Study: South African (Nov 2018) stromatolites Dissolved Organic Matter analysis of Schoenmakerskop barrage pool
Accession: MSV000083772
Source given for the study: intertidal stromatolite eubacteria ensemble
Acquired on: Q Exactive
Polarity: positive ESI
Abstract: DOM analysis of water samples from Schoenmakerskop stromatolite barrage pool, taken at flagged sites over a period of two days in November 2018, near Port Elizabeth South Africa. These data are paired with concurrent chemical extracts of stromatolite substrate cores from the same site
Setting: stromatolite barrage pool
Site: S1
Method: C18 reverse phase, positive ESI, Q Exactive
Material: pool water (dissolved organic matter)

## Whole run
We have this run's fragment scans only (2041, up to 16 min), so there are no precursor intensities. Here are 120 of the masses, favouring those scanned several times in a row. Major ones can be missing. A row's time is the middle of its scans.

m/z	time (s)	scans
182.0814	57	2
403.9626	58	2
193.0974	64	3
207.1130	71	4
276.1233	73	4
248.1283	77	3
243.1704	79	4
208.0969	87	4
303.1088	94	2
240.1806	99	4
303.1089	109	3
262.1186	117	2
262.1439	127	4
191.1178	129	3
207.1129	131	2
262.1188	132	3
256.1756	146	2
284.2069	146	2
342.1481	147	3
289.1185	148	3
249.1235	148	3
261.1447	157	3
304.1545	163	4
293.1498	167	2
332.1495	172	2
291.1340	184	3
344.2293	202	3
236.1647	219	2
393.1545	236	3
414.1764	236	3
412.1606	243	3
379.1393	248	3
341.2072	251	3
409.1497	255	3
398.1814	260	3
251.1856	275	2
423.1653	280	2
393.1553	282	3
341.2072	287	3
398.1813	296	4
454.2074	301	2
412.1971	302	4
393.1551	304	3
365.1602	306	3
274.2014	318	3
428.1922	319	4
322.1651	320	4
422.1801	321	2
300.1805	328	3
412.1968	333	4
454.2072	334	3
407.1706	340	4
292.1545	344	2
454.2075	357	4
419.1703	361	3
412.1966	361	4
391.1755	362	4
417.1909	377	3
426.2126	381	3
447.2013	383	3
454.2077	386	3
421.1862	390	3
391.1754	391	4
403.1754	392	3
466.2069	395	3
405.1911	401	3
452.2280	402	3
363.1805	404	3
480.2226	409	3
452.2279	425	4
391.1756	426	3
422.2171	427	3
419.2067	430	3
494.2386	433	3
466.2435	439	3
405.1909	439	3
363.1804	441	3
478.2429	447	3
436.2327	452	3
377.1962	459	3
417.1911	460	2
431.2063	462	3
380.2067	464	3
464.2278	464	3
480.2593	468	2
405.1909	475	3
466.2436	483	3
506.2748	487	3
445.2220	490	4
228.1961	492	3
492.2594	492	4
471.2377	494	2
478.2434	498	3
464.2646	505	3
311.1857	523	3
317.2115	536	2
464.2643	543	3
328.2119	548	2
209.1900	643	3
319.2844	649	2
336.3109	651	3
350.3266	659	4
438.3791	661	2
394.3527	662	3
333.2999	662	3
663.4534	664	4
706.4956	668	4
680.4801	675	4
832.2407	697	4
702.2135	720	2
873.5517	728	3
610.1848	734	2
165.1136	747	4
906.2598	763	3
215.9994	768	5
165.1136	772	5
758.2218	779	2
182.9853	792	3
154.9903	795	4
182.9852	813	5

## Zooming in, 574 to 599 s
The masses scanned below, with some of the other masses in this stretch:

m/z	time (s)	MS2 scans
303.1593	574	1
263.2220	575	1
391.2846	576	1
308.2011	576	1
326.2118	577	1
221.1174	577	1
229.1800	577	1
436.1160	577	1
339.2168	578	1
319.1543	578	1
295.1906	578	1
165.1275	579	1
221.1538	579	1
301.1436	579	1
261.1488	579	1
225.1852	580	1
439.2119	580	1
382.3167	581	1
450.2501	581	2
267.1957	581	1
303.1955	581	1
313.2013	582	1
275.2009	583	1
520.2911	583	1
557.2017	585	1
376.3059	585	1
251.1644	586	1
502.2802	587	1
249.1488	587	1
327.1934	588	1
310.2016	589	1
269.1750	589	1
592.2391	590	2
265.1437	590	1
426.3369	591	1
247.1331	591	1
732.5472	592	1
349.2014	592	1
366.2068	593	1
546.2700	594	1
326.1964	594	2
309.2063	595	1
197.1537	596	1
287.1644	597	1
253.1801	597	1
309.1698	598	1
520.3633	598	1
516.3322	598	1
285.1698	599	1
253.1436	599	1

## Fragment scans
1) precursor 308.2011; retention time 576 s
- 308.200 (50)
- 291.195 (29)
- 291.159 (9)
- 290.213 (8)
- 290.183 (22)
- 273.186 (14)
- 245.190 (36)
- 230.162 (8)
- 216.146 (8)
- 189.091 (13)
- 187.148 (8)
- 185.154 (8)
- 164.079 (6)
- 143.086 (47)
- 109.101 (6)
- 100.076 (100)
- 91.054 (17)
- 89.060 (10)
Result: Best ion formula, uncertain: C21H26NO+.
Assigned peaks: 91.054: C7H7+ | 100.076: C5H10NO+ | 109.101: C8H13+ | 143.086: C11H11+ | 187.148: C14H19+ | 308.200: C21H26NO+ precursor

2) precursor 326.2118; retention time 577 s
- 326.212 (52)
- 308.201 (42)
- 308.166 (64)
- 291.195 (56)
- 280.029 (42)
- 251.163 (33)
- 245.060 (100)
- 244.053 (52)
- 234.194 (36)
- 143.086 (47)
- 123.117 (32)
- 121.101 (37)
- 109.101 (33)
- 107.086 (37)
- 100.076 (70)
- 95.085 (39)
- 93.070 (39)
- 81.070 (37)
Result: Ion C21H28NO2+, likely [M+H]+ of C21H27NO2; structure open.
Assigned peaks: 81.070: C6H9+ | 93.070: C7H9+ | 95.085: C7H11+ | 100.076: C5H10NO+ | 107.086: C8H11+ | 109.101: C8H13+ | 121.101: C9H13+ | 123.117: C9H15+ | 143.086: C11H11+ | 308.201: C21H26NO+ | 326.212: C21H28NO2+ precursor

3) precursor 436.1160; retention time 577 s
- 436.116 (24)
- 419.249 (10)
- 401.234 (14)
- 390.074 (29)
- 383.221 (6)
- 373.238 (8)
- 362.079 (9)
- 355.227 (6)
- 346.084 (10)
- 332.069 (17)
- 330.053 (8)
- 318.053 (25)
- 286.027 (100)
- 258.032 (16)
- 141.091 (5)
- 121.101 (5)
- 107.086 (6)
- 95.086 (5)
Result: Ion C21H23ClNO7+, likely [M+H]+ of C21H22ClNO7; structure open. Likely class: Benzene and substituted derivatives.
Ranked candidates for C21H22ClNO7 [M+H]+: CCOC(=O)c1c(COCC(=O)OC)nc(C)c(C(=O)OC)c1-c1ccccc1Cl (in silico) 19% | CCOC(=O)c1c(C)nc(COCC(=O)O)c(C(=O)OCC)c1-c1ccccc1Cl (in silico) 3% | other 78%
Assigned peaks: 95.086: C7H11+ | 107.086: C8H11+ | 121.101: C9H13+ | 141.091: C8H13O2+ | 258.032: C14H9ClNO2+ | 286.027: C15H9ClNO3+ | 318.053: C16H13ClNO4+ | 330.053: C17H13ClNO4+ | 332.069: C17H15ClNO4+ | 346.084: C18H17ClNO4+ | 362.079: C18H17ClNO5+ | 390.074: C19H17ClNO6+ | 436.116: C21H23ClNO7+ precursor

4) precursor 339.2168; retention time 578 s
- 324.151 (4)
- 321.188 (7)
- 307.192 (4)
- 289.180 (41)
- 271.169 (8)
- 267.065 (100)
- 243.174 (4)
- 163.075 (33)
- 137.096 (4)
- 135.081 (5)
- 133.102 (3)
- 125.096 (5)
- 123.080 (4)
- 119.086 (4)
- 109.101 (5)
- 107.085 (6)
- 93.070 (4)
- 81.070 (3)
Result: Best ion formula, uncertain: C19H31O5+. This ion alone may not settle the call.

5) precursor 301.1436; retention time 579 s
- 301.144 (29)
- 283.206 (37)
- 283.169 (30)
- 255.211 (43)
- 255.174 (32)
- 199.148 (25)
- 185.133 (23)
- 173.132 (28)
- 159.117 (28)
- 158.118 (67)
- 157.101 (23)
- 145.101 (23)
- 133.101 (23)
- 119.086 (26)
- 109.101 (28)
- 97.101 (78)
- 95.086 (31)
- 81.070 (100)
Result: Best ion formula, uncertain: C18H21O4+.
Assigned peaks: 81.070: C6H9+ | 95.086: C7H11+ | 97.101: C7H13+ | 109.101: C8H13+ | 119.086: C9H11+ | 133.101: C10H13+ | 145.101: C11H13+ | 157.101: C12H13+ | 159.117: C12H15+ | 173.132: C13H17+ | 185.133: C14H17+ | 199.148: C15H19+ | 301.144: C18H21O4+ precursor

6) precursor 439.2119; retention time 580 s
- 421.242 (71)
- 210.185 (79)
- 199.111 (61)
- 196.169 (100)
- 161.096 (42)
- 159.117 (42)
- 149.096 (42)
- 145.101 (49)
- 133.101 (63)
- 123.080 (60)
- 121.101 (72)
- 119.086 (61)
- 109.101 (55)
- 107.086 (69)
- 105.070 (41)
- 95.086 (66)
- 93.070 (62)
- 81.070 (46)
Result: Composition C26H31O6+; not identified further.
Assigned peaks: 81.070: C6H9+ | 93.070: C7H9+ | 95.086: C7H11+ | 105.070: C8H9+ | 107.086: C8H11+ | 109.101: C8H13+ | 119.086: C9H11+ | 121.101: C9H13+ | 123.080: C8H11O+ | 133.101: C10H13+ | 145.101: C11H13+ | 149.096: C10H13O+ | 159.117: C12H15+ | 161.096: C11H13O+ | 199.111: C14H15O+

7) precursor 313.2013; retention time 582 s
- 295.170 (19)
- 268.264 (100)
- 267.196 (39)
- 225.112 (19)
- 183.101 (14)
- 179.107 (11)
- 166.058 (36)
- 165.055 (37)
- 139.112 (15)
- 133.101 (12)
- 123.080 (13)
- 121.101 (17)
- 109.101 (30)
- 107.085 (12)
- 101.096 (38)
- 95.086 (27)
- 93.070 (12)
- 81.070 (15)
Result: Composition C17H29O5+; not identified further. This ion alone may not settle the call.
Assigned peaks: 81.070: C6H9+ | 93.070: C7H9+ | 95.086: C7H11+ | 101.096: C6H13O+ | 107.085: C8H11+ | 109.101: C8H13+ | 121.101: C9H13+ | 123.080: C8H11O+ | 133.101: C10H13+ | 139.112: C9H15O+ | 165.055: C9H9O3+ | 179.107: C11H15O2+ | 183.101: C10H15O3+ | 225.112: C12H17O4+ | 267.196: C16H27O3+

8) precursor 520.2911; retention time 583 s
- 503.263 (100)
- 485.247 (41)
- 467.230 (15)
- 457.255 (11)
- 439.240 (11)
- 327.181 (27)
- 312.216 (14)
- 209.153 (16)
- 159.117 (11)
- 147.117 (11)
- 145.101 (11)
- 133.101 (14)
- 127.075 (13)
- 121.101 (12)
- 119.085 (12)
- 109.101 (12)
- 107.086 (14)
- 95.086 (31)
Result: Ion C28H42NO8+, likely [M+NH4]+ of C28H38O8; structure open.
Assigned peaks: 95.086: C7H11+ | 107.086: C8H11+ | 109.101: C8H13+ | 119.085: C9H11+ | 121.101: C9H13+ | 127.075: C7H11O2+ | 133.101: C10H13+ | 145.101: C11H13+ | 147.117: C11H15+ | 159.117: C12H15+ | 209.153: C13H21O2+ | 327.181: C17H27O6+ | 503.263: C28H39O8+

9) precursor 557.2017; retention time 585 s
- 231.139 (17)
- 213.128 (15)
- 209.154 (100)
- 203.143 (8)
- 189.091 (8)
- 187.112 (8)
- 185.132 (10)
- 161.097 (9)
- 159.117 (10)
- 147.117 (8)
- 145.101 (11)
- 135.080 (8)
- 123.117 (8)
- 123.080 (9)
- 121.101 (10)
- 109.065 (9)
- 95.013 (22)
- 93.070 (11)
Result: Best ion formula, uncertain: C29H33O11+.
Assigned peaks: 93.070: C7H9+ | 95.013: C5H3O2+ | 109.065: C7H9O+ | 121.101: C9H13+ | 123.080: C8H11O+ | 123.117: C9H15+ | 135.080: C9H11O+ | 145.101: C11H13+ | 147.117: C11H15+ | 159.117: C12H15+ | 161.097: C11H13O+ | 185.132: C14H17+ | 187.112: C13H15O+ | 189.091: C12H13O2+ | 203.143: C14H19O+ | 209.154: C13H21O2+ | 213.128: C15H17O+ | 231.139: C15H19O2+

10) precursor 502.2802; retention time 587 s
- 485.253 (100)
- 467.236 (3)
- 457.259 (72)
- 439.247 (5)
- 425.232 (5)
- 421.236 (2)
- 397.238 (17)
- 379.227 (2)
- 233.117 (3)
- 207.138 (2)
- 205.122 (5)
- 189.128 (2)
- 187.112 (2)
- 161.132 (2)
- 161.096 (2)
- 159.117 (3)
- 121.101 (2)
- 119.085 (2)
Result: Ion C28H40NO7+, likely [M+NH4]+ of C28H36O7; structure open.
Assigned peaks: 205.122: C13H17O2+ | 397.238: C25H33O4+ | 425.232: C26H33O5+ | 439.247: C27H35O5+ | 457.259: C27H37O6+ | 485.253: C28H37O7+

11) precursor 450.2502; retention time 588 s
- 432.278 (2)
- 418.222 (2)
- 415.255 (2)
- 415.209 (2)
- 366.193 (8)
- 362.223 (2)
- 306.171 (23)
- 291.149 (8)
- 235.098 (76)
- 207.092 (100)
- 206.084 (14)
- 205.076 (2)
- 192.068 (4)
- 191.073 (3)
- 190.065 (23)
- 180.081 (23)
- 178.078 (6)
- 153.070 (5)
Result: Tentatively CCCCC(=O)N(Cc1ccc(-c2ccccc2-c2nn[nH]n2)cc1)C(C(=O)OC)C(C)C (C25H31N5O3, [M+H]+).
Ranked candidates for C25H31N5O3 [M+H]+: CCCCC(=O)N(Cc1ccc(-c2ccccc2-c2nn[nH]n2)cc1)C(C(=O)OC)C(C)C 57% | CCCCC(=O)N(Cc1ccc(-c2ccccc2-c2nn[nH]n2)cc1)C(CCC)C(=O)OC 4% | other 39%
Assigned peaks: 153.070: C12H9+ | 180.081: C13H10N+ | 190.065: C14H8N+ | 206.084: C14H10N2+• | 207.092: C14H11N2+ | 235.098: C14H11N4+ | 291.149: C19H19N2O+ | 306.171: C18H20N5+ | 366.193: C20H24N5O2+

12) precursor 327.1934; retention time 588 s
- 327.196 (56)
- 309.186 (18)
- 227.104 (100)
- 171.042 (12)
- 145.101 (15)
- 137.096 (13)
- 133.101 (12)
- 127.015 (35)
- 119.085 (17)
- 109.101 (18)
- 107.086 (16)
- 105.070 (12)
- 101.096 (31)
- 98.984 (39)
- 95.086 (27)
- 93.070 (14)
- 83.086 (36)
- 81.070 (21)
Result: Tentative formulas, best first: C14H32O6P+, score 0.71; C19H28NaO3+, score 0.16. If right, neutral C14H31O6P, [M+H]+. Assuming C14H32O6P+: fragment formulas: 227.104 C8H20O5P+, 171.042 C4H12O5P+, 145.101 C11H13+, 137.096 C9H13O+, 133.101 C10H13+, 127.015 C2H8O4P+, 119.085 C9H11+, 109.101 C8H13+, 107.086 C8H11+, 105.070 C8H9+, 101.096 C6H13O+, 98.984 H4O4P+, 95.086 C7H11+, 93.070 C7H9+, 83.086 C6H11+, 81.070 C6H9+.

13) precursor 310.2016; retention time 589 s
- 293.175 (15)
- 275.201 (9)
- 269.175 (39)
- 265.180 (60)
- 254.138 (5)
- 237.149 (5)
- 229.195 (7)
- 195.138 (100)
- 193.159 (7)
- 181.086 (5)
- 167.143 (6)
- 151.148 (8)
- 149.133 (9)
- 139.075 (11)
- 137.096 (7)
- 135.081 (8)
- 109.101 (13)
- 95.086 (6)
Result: Composition C17H28NO4+; not identified further.
Assigned peaks: 95.086: C7H11+ | 109.101: C8H13+ | 135.081: C9H11O+ | 137.096: C9H13O+ | 139.075: C8H11O2+ | 149.133: C11H17+ | 151.148: C11H19+ | 167.143: C11H19O+ | 181.086: C10H13O3+ | 193.159: C13H21O+ | 195.138: C12H19O2+ | 237.149: C14H21O3+ | 254.138: C13H20NO4+ | 265.180: C16H25O3+ | 269.175: C15H25O4+ | 293.175: C17H25O4+

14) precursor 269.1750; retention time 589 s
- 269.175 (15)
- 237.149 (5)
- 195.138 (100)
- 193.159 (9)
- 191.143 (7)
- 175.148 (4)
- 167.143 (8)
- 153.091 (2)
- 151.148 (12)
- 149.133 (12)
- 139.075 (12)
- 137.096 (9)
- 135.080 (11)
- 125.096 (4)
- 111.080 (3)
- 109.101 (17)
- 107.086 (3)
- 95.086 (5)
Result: Ion C15H25O4+, likely [M+H]+ of C15H24O4; structure open.
Assigned peaks: 95.086: C7H11+ | 109.101: C8H13+ | 125.096: C8H13O+ | 135.080: C9H11O+ | 137.096: C9H13O+ | 139.075: C8H11O2+ | 149.133: C11H17+ | 151.148: C11H19+ | 167.143: C11H19O+ | 175.148: C13H19+ | 191.143: C13H19O+ | 193.159: C13H21O+ | 195.138: C12H19O2+ | 237.149: C14H21O3+ | 269.175: C15H25O4+ precursor

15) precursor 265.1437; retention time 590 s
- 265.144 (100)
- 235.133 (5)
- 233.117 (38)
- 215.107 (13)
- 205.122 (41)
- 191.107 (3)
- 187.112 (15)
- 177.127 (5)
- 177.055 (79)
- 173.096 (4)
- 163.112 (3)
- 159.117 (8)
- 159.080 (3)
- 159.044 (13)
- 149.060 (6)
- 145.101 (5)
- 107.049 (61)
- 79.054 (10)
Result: Composition C15H21O4+; not identified further.
Assigned peaks: 79.054: C6H7+ | 107.049: C7H7O+ | 145.101: C11H13+ | 149.060: C9H9O2+ | 159.080: C11H11O+ | 159.117: C12H15+ | 173.096: C12H13O+ | 177.055: C10H9O3+ | 177.127: C12H17O+ | 187.112: C13H15O+ | 205.122: C13H17O2+ | 215.107: C14H15O2+ | 233.117: C14H17O3+ | 235.133: C14H19O3+ | 265.144: C15H21O4+ precursor

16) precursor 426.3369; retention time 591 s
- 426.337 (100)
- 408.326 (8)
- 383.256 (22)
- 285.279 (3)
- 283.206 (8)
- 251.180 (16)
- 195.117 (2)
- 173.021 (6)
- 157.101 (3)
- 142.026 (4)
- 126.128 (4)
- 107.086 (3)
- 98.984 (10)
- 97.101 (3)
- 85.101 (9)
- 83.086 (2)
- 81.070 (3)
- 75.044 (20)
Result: Neutral losses: H2O to 408.326. Low-mass fragments fit 157.101 C12H13+, 126.128 C8H16N+, 107.086 C8H11+, 97.101 C7H13+, 85.101 C6H13+, 83.086 C6H11+, 81.070 C6H9+, 75.044 C3H7O2+.

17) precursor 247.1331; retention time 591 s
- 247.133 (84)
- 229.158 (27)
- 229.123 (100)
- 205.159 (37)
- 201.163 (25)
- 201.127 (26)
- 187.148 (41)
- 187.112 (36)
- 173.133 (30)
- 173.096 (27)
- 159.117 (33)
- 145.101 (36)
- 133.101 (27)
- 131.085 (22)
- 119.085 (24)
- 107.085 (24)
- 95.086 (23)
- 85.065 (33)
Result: Composition C15H19O3+; not identified further.
Assigned peaks: 85.065: C5H9O+ | 95.086: C7H11+ | 107.085: C8H11+ | 119.085: C9H11+ | 131.085: C10H11+ | 133.101: C10H13+ | 145.101: C11H13+ | 159.117: C12H15+ | 173.096: C12H13O+ | 173.133: C13H17+ | 187.112: C13H15O+ | 201.127: C14H17O+ | 229.123: C15H17O2+ | 247.133: C15H19O3+ precursor

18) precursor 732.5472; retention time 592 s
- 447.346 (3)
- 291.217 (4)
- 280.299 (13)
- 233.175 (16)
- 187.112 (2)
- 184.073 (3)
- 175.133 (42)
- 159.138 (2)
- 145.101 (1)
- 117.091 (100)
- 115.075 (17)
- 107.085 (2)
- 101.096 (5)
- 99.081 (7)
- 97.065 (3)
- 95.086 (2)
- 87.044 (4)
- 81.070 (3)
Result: Tentatively PPG (12), CC(O)COC(C)COC(C)COC(C)COC(C)COC(C)COC(C)COC(C)COC(C)COC(C)COC(C)COC(C)CO (C36H74O13, [M+NH4]+).
Ranked candidates for C36H74O13 [M+NH4]+: PPG (12), CC(O)COC(C)COC(C)COC(C)COC(C)COC(C)COC(C)COC(C)COC(C)COC(C)COC(C)COC(C)CO 67% | OCCCOCCCOCCCOCCCOCCCOCCCOCCCOCCCOCCCOCCCOCCCOCCCO 5% | other 28%
Assigned peaks: 87.044: C4H7O2+ | 99.081: C6H11O+ | 101.096: C6H13O+ | 115.075: C6H11O2+ | 117.091: C6H13O2+ | 175.133: C9H19O3+ | 233.175: C12H25O4+ | 280.299: C19H38N+

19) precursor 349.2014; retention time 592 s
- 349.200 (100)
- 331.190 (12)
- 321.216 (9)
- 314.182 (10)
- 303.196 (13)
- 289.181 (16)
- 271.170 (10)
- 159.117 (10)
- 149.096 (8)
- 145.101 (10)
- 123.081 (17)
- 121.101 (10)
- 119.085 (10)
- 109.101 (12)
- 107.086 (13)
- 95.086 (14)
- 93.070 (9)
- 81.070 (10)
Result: Ion C20H29O5+, likely [M+H]+ of C20H28O5; structure open.
Assigned peaks: 81.070: C6H9+ | 93.070: C7H9+ | 95.086: C7H11+ | 107.086: C8H11+ | 109.101: C8H13+ | 119.085: C9H11+ | 121.101: C9H13+ | 123.081: C8H11O+ | 145.101: C11H13+ | 149.096: C10H13O+ | 159.117: C12H15+ | 331.190: C20H27O4+ | 349.200: C20H29O5+ precursor

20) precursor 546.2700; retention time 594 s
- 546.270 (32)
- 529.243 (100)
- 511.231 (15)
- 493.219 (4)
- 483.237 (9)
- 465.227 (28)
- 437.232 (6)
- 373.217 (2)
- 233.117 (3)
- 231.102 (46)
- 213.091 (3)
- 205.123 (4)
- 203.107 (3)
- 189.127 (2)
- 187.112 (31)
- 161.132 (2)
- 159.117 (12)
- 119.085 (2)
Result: Ion C29H40NO9+, likely [M+NH4]+ of C29H36O9; structure open.
Assigned peaks: 159.117: C12H15+ | 187.112: C13H15O+ | 231.102: C14H15O3+ | 437.232: C27H33O5+ | 465.227: C28H33O6+ | 483.237: C28H35O7+ | 529.243: C29H37O9+ | 546.270: C29H40NO9+ precursor

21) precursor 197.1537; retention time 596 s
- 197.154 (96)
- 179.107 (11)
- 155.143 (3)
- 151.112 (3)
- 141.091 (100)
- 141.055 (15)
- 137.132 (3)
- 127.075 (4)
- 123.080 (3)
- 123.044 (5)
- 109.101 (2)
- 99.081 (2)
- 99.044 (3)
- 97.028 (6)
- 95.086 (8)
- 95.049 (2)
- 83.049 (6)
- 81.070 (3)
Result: Ion C12H21O2+, likely [M+H]+ of C12H20O2; structure open.
Assigned peaks: 83.049: C5H7O+ | 95.086: C7H11+ | 97.028: C5H5O2+ | 141.091: C8H13O2+ | 197.154: C12H21O2+ precursor

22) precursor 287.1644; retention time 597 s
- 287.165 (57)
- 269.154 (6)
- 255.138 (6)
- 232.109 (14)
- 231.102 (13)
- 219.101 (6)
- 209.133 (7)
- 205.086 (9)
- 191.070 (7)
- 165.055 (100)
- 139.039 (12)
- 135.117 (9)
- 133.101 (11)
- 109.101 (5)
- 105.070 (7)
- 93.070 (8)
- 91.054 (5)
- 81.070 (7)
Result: Composition C18H23O3+; not identified further.
Assigned peaks: 81.070: C6H9+ | 91.054: C7H7+ | 93.070: C7H9+ | 105.070: C8H9+ | 109.101: C8H13+ | 133.101: C10H13+ | 135.117: C10H15+ | 139.039: C7H7O3+ | 165.055: C9H9O3+ | 191.070: C11H11O3+ | 205.086: C12H13O3+ | 209.133: C16H17+ | 219.101: C13H15O3+ | 231.102: C14H15O3+ | 232.109: C14H16O3+• | 255.138: C17H19O2+ | 269.154: C18H21O2+ | 287.165: C18H23O3+ precursor

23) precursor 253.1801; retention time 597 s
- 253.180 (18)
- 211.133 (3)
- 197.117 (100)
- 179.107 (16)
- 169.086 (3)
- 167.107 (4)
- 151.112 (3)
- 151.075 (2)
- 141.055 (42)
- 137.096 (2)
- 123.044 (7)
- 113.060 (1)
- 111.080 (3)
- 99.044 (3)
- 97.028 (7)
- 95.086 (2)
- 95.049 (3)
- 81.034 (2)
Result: Ion C15H25O3+, likely [M+H]+ of C15H24O3; structure open.
Ranked candidates for C15H24O3 [M+H]+: 5,7-ditert-butyl-8-oxabicyclo[3.2.1]octane-3,6-dione, CC(C)(C)C1C(=O)C2(C(C)(C)C)CC(=O)CC1O2 9% | CC(C)(C)CC(=O)C=CC=CC(=O)OC(C)(C)C (in silico) 4% | other 87%
Assigned peaks: 97.028: C5H5O2+ | 123.044: C7H7O2+ | 141.055: C7H9O3+ | 167.107: C10H15O2+ | 179.107: C11H15O2+ | 197.117: C11H17O3+ | 253.180: C15H25O3+ precursor

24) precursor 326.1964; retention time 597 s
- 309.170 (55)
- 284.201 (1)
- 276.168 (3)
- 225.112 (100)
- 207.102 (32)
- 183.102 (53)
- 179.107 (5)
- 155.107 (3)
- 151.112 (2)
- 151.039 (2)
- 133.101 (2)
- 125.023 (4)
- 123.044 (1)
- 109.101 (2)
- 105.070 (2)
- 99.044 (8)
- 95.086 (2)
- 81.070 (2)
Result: Ion C17H28NO5+, likely [M+NH4]+ of C17H24O5; structure open.
Assigned peaks: 99.044: C5H7O2+ | 179.107: C11H15O2+ | 183.102: C10H15O3+ | 207.102: C12H15O3+ | 225.112: C12H17O4+ | 309.170: C17H25O5+

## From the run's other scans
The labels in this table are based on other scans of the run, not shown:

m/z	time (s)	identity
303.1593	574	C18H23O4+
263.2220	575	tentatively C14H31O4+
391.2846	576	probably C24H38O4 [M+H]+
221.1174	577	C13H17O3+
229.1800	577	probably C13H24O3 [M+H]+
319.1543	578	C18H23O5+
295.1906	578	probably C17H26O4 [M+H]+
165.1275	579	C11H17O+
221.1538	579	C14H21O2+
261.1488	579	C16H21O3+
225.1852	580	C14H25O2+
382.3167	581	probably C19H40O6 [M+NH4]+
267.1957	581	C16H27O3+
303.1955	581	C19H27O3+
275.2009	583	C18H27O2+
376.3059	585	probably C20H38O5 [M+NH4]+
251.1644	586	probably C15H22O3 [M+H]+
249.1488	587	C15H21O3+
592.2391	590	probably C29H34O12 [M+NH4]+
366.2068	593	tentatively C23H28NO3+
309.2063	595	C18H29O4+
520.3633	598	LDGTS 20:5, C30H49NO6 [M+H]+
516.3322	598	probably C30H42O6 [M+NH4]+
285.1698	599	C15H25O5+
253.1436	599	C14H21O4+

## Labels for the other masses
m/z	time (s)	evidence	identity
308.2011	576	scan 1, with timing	probably [M+H-H2O]+ of the molecule that gives 326.2118 (C21H27NO2)
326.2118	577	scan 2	probably C21H27NO2 [M+H]+
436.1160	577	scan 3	probably C21H22ClNO7 [M+H]+
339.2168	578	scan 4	tentatively C19H31O5+
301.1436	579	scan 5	tentatively C18H21O4+
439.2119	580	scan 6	C26H31O6+
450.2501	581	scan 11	tentatively CCCCC(=O)N(Cc1ccc(-c2ccccc2-c2nn[nH]n2)cc1)C(C(=O)OC)C(C)C, C25H31N5O3 [M+H]+
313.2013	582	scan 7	probably C17H29O5+
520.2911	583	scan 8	probably C28H38O8 [M+NH4]+
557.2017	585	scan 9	tentatively C29H33O11+
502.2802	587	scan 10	probably C28H36O7 [M+NH4]+
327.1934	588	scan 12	unassigned
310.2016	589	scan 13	C17H28NO4+
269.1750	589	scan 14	probably C15H24O4 [M+H]+
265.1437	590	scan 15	C15H21O4+
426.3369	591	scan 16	unassigned
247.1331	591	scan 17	C15H19O3+
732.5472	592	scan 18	tentatively PPG (12), C36H74O13 [M+NH4]+, usually a lab contaminant
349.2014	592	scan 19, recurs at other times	probably C20H28O5 [M+H]+ (perhaps background, or a peak's tail)
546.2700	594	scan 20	probably C29H36O9 [M+NH4]+
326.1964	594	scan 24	probably C17H24O5 [M+NH4]+
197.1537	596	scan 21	probably C12H20O2 [M+H]+
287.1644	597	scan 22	C18H23O3+
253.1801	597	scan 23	probably C15H24O3 [M+H]+
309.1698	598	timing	probably [M+H]+ of the molecule that gives 326.1964 (C17H24O5)

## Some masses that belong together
- At 577 s, 2 masses probably come from one molecule, C21H27NO2: 326.2118 [M+H]+ and 308.2011 [M+H-H2O]+.
- At 594 s, 2 masses probably come from one molecule, C17H24O5: 326.1964 [M+NH4]+ and 309.1698 [M+H]+.